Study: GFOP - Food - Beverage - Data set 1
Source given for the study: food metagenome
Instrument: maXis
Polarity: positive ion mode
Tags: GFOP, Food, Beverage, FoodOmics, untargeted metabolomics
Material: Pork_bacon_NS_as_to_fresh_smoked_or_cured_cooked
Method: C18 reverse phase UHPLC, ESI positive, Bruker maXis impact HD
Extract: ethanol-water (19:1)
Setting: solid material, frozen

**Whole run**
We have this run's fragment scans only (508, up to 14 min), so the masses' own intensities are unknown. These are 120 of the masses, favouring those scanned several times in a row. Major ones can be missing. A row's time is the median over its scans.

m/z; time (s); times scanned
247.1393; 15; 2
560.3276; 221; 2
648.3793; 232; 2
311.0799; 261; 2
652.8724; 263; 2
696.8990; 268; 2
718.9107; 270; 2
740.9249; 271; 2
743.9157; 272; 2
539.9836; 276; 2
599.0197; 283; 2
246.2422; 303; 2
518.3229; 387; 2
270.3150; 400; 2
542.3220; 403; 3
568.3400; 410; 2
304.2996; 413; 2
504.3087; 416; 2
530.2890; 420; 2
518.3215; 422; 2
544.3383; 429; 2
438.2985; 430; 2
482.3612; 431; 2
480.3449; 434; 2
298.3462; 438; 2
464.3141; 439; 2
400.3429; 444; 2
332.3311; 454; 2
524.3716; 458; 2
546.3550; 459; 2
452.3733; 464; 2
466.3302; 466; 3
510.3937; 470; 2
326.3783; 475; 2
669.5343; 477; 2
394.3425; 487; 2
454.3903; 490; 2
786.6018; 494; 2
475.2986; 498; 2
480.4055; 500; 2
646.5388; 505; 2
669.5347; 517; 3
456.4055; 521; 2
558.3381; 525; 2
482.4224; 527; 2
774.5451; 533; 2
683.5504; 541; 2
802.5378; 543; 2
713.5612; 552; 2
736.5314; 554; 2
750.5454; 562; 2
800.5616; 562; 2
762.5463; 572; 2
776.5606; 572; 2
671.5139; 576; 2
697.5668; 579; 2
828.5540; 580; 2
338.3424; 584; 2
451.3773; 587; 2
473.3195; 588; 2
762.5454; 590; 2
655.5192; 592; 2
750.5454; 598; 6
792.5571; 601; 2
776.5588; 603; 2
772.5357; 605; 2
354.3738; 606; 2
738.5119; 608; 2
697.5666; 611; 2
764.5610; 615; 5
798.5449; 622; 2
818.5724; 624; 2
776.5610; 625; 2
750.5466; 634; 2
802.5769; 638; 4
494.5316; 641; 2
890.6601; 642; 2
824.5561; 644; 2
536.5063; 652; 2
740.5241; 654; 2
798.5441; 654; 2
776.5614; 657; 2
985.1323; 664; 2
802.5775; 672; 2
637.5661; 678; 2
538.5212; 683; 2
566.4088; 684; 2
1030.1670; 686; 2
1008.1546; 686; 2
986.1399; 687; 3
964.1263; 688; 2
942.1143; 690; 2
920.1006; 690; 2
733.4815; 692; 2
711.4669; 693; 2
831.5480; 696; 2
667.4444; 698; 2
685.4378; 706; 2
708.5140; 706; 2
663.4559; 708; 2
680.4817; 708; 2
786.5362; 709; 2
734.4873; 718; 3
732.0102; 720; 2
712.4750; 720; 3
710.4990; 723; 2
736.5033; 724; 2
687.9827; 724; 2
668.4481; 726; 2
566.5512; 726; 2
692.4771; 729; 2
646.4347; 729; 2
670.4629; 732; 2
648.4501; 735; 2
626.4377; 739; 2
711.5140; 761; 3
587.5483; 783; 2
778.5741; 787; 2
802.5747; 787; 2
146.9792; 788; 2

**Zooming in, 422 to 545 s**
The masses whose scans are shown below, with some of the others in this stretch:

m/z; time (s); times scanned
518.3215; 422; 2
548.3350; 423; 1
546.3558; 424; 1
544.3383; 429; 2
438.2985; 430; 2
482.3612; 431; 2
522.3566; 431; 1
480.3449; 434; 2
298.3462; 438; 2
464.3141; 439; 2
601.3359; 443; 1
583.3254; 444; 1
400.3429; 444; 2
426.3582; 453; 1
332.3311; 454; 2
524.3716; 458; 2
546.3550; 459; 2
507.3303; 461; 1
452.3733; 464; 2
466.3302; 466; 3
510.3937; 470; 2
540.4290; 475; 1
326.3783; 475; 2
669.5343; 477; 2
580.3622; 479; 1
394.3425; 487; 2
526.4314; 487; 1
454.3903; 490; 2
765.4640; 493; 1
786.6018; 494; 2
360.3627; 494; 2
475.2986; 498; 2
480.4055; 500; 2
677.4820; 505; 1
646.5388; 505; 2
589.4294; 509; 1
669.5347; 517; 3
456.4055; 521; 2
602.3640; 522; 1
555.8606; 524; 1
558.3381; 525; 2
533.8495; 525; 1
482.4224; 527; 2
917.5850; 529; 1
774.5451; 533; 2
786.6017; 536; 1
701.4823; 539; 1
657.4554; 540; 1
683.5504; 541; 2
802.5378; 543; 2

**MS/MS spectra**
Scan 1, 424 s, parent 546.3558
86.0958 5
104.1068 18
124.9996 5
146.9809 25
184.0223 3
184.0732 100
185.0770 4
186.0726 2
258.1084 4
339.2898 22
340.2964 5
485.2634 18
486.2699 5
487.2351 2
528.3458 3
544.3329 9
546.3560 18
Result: Probably LPC 20:3, C28H52NO7P, as [M+H]+.
Peak assignments: 546.3560: C28H53NO7P+ precursor | 339.2898: C21H39O3+ | 258.1084: C8H21NO6P+ | 184.0732: C5H15NO4P+ | 124.9996: C2H6O4P+ | 104.1068: C5H14NO+ | 86.0958: C5H12N+

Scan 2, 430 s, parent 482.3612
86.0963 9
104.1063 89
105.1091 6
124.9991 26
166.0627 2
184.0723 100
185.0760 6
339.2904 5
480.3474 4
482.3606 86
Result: Probably LPC O-16:0, C24H52NO6P, as [M+H]+.
Peak assignments: 482.3606: C24H53NO6P+ precursor | 184.0723: C5H15NO4P+ | 124.9991: C2H6O4P+ | 104.1063: C5H14NO+ | 86.0963: C5H12N+

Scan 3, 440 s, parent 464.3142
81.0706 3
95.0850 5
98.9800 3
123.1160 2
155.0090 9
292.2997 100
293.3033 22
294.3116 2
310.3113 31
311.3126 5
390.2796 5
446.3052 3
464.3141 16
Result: A weak lead: LPE O-18:2, C23H46NO6P, [M+H]+. This scan alone may not settle the call.
Peak assignments: 464.3141: C23H47NO6P+ precursor | 292.2997: C20H38N+ | 155.0090: C3H8O5P+ | 95.0850: C7H11+

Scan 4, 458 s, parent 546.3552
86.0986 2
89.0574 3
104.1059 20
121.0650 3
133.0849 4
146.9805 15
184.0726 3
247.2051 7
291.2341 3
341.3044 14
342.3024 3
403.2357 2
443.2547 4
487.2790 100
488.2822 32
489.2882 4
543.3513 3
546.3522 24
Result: A weak lead: LPC 18:0, C26H54NO7P, [M+Na]+.
Peak assignments: 546.3522: C26H54NNaO7P+ precursor | 487.2790: C23H45NaO7P+ loss of C3H9N | 341.3044: C21H41O3+ | 247.2051: C17H27O+ | 146.9805: C2H5NaO4P+ | 104.1059: C5H14NO+

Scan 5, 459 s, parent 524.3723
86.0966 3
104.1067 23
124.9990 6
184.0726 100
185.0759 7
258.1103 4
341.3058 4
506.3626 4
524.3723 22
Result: Appears at about the same time as scan 4, and together they fit one molecule, C26H54NO7P, as [M+Na]+ there and [M+H]+ here. lysophosphatidylcholine; LPC 18:0; C26H54NO7P; [M+H]+.
Peak assignments: 524.3723: C26H55NO7P+ precursor | 184.0726: C5H15NO4P+ | 124.9990: C2H6O4P+ | 104.1067: C5H14NO+

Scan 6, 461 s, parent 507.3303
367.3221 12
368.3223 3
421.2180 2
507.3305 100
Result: Composition C27H48NaO7+; not identified further. This ion alone may not settle the call.

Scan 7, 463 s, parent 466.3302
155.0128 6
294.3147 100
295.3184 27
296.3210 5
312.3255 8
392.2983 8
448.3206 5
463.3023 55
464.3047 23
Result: Likely formula C23H48NO6P ([M+H]+, ion C23H49NO6P+).

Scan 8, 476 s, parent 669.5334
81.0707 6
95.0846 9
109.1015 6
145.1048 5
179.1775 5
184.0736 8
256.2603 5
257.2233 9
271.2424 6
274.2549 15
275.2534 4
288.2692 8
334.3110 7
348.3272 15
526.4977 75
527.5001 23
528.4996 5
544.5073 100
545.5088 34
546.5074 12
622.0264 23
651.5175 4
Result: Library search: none. No confident formula. Fragments with one fitting formula: 109.1015 C8H13+, 95.0846 C7H11+.

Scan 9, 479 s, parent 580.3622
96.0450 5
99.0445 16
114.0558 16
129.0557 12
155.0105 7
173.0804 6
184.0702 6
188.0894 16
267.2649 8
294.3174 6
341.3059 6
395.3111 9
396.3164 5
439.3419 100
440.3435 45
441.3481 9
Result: Tentative composition C28H55NO9P+. This scan alone may not settle the call.
Peak assignments: 439.3419: C26H47O5+ | 341.3059: C21H41O3+ | 173.0804: C8H13O4+ | 155.0105: C3H8O5P+ | 99.0445: C5H7O2+ | 96.0450: C5H6NO+

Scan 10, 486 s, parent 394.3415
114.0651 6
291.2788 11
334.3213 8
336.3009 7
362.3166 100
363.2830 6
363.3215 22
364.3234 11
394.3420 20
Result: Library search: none. Candidate ion formulas, none certain: C23H44N3O2+, score 0.11. Fragments with one fitting formula: 114.0651 C4H8N3O+.

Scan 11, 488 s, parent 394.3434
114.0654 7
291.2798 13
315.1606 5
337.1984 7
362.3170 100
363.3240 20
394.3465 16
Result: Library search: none. Candidate ion formulas, none certain: C23H44N3O2+, score 0.48. Losses from the precursor: CH4O to 362.3170. Fragments with one fitting formula: 114.0654 C4H8N3O+.

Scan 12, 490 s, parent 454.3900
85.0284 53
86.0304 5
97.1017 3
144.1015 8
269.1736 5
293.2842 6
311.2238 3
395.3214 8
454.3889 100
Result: A weak lead: CAR 20:1, C27H52NO4, [M]+.
Peak assignments: 454.3889: C27H52NO4+ precursor | 293.2842: C20H37O+ | 269.1736: C15H25O4+ | 144.1015: C7H14NO2+ | 97.1017: C7H13+ | 85.0284: C4H5O2+

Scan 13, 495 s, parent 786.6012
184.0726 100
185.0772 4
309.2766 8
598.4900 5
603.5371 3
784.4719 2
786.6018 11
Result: phosphatidylcholine; PC 36:2; C44H84NO8P; [M+H]+. Only the total of carbons and double bonds is known.
Peak assignments: 786.6018: C44H85NO8P+ precursor | 598.4900: C35H69NO4P+ | 309.2766: C20H37O2+ | 184.0726: C5H15NO4P+

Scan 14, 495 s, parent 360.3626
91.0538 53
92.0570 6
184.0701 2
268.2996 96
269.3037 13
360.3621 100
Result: Cetalkonium, CCCCCCCCCCCCCCCC[N+](C)(C)Cc1ccccc1 or a close isomer (C25H46N, [M]+). Class: Benzene and substituted derivatives.
Peak assignments: 360.3621: C25H46N+ precursor | 268.2996: C18H38N+ loss of C7H8 | 91.0538: C7H7+

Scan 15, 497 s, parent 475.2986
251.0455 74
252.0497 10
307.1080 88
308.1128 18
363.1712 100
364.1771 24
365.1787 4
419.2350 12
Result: Likely formula C28H43O4P ([M+H]+, ion C28H44O4P+). Class: Organic phosphoric acids and derivatives.
Peak assignments: 419.2350: C24H36O4P+ loss of C4H8 | 363.1712: C20H28O4P+ | 307.1080: C16H20O4P+ | 251.0455: C12H12O4P+

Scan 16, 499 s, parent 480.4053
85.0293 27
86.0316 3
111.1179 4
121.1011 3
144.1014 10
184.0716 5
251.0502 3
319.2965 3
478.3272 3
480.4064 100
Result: Composition C29H54NO4+; not identified further. This scan alone may not settle the call.

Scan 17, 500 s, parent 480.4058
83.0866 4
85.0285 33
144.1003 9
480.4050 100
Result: Composition C29H54NO4+; not identified further. Class: Fatty Acyls.
Peak assignments: 480.4050: C29H54NO4+ precursor | 85.0285: C4H5O2+

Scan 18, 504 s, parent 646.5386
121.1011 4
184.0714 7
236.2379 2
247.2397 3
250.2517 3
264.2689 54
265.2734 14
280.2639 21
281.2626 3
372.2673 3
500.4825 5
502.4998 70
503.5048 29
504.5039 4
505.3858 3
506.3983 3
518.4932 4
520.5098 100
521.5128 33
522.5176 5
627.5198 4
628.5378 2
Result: Likely inorganic or metal-containing ion.

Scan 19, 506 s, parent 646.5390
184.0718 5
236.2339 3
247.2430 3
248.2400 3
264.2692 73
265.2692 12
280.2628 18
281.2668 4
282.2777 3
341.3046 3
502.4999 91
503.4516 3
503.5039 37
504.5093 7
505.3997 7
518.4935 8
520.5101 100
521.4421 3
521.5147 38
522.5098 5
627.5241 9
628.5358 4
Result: Likely inorganic or metal-containing ion.

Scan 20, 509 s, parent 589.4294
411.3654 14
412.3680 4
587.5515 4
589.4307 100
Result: Composition C30H62NaO9+; not identified further. This ion alone may not settle the call.

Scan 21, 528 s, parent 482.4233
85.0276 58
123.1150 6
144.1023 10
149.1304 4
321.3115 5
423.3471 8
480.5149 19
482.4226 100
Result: Fragments are those of a acylcarnitine. Mass fits CAR 22:1, C29H55NO4, as [M+H]+.
Peak assignments: 482.4226: C29H56NO4+ precursor | 423.3471: C26H47O4+ loss of C3H9N | 144.1023: C7H14NO2+ | 85.0276: C4H5O2+

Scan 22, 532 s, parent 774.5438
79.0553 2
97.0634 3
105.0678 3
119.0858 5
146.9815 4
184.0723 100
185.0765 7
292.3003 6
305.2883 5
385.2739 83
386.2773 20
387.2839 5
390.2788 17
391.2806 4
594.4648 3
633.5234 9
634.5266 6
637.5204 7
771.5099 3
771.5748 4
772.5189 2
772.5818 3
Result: Composition C45H77NO7P+; not identified further. Class: Glycerophospholipids.
Peak assignments: 637.5204: C42H69O4+ | 633.5234: C43H69O3+ | 390.2788: C27H36NO+ | 385.2739: C25H37O3+ | 292.3003: C20H38N+ | 184.0723: C5H15NO4P+ | 119.0858: C9H11+

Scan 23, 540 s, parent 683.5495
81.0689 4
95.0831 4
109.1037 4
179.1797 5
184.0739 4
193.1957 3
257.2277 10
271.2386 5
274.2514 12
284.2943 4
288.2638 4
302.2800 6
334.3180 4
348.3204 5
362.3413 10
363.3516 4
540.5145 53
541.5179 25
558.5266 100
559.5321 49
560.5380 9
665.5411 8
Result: Likely inorganic or metal-containing ion. This scan alone may not settle the call.

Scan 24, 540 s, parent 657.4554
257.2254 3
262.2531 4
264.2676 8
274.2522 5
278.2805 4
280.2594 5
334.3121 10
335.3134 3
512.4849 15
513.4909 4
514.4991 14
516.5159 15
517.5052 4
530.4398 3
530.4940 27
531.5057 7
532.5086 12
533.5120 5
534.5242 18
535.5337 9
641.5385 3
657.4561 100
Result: Tentative composition C34H66NaO10+. This ion alone may not settle the call.

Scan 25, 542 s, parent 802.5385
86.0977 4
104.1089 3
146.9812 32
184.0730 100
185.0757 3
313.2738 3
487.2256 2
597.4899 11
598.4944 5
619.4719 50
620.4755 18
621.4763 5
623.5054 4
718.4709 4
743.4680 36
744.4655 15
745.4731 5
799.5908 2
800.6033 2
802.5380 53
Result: Composition C44H78NNaO8P+; not identified further. Class: Glycerophospholipids.
Peak assignments: 802.5380: C44H78NNaO8P+ precursor | 744.4655: C41H70NaO8P+• | 619.4719: C41H63O4+ | 146.9812: C2H5NaO4P+

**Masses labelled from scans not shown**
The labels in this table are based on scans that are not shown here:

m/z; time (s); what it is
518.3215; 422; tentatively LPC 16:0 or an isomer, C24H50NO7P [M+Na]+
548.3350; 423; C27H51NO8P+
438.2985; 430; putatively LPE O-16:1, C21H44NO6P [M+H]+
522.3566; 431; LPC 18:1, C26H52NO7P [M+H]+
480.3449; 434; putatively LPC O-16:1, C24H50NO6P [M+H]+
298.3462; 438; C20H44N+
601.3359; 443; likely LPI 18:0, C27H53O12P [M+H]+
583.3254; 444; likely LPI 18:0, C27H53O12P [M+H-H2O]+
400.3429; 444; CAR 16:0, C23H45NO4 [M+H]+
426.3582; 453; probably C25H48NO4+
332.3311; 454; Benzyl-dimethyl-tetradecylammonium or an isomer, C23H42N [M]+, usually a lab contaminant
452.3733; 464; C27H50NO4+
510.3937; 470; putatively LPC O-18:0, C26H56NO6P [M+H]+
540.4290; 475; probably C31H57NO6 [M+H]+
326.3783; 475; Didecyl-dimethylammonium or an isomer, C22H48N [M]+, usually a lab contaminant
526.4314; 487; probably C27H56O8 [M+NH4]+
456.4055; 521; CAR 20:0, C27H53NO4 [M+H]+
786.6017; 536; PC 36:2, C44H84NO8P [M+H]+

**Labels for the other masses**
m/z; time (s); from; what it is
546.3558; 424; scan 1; likely LPC 20:3, C28H52NO7P [M+H]+
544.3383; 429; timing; probably [M+Na]+ of the molecule that gives 522.3566 (LPC 18:1)
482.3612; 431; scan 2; likely LPC O-16:0, C24H52NO6P [M+H]+
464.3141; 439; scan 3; tentatively LPE O-18:2, C23H46NO6P [M+H]+
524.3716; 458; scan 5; LPC 18:0, C26H54NO7P [M+H]+
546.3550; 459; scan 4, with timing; probably [M+Na]+ of the molecule that gives 524.3716 (LPC 18:0)
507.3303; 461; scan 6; probably C27H48NaO7+
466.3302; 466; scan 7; probably C23H48NO6P [M+H]+
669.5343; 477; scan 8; no label
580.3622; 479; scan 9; tentatively C28H55NO9P+
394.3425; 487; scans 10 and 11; no label
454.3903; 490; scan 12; tentatively CAR 20:1, C27H52NO4 [M]+
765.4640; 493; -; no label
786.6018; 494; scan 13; PC 36:2, C44H84NO8P [M+H]+
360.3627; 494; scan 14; Cetalkonium or an isomer, C25H46N [M]+, usually a lab contaminant
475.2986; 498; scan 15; probably C28H43O4P [M+H]+
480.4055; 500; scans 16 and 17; probably C29H54NO4+
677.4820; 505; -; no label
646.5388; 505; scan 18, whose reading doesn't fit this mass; no label
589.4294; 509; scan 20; probably C30H62NaO9+
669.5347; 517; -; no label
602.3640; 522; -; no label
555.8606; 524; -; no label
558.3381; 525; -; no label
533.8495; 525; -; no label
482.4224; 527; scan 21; CAR 22:1, C29H55NO4 [M+H]+
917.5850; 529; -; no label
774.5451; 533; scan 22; C45H77NO7P+
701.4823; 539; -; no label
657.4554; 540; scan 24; tentatively C34H66NaO10+
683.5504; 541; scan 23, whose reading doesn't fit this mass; no label
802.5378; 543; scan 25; C44H78NNaO8P+

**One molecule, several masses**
- At 431 s, 2 masses probably come from one molecule, LPC 18:1 (C26H52NO7P): 522.3566 [M+H]+ and 544.3383 [M+Na]+.
- At 458 s, 2 masses probably come from one molecule, LPC 18:0 (C26H54NO7P): 524.3716 [M+H]+ and 546.3550 [M+Na]+.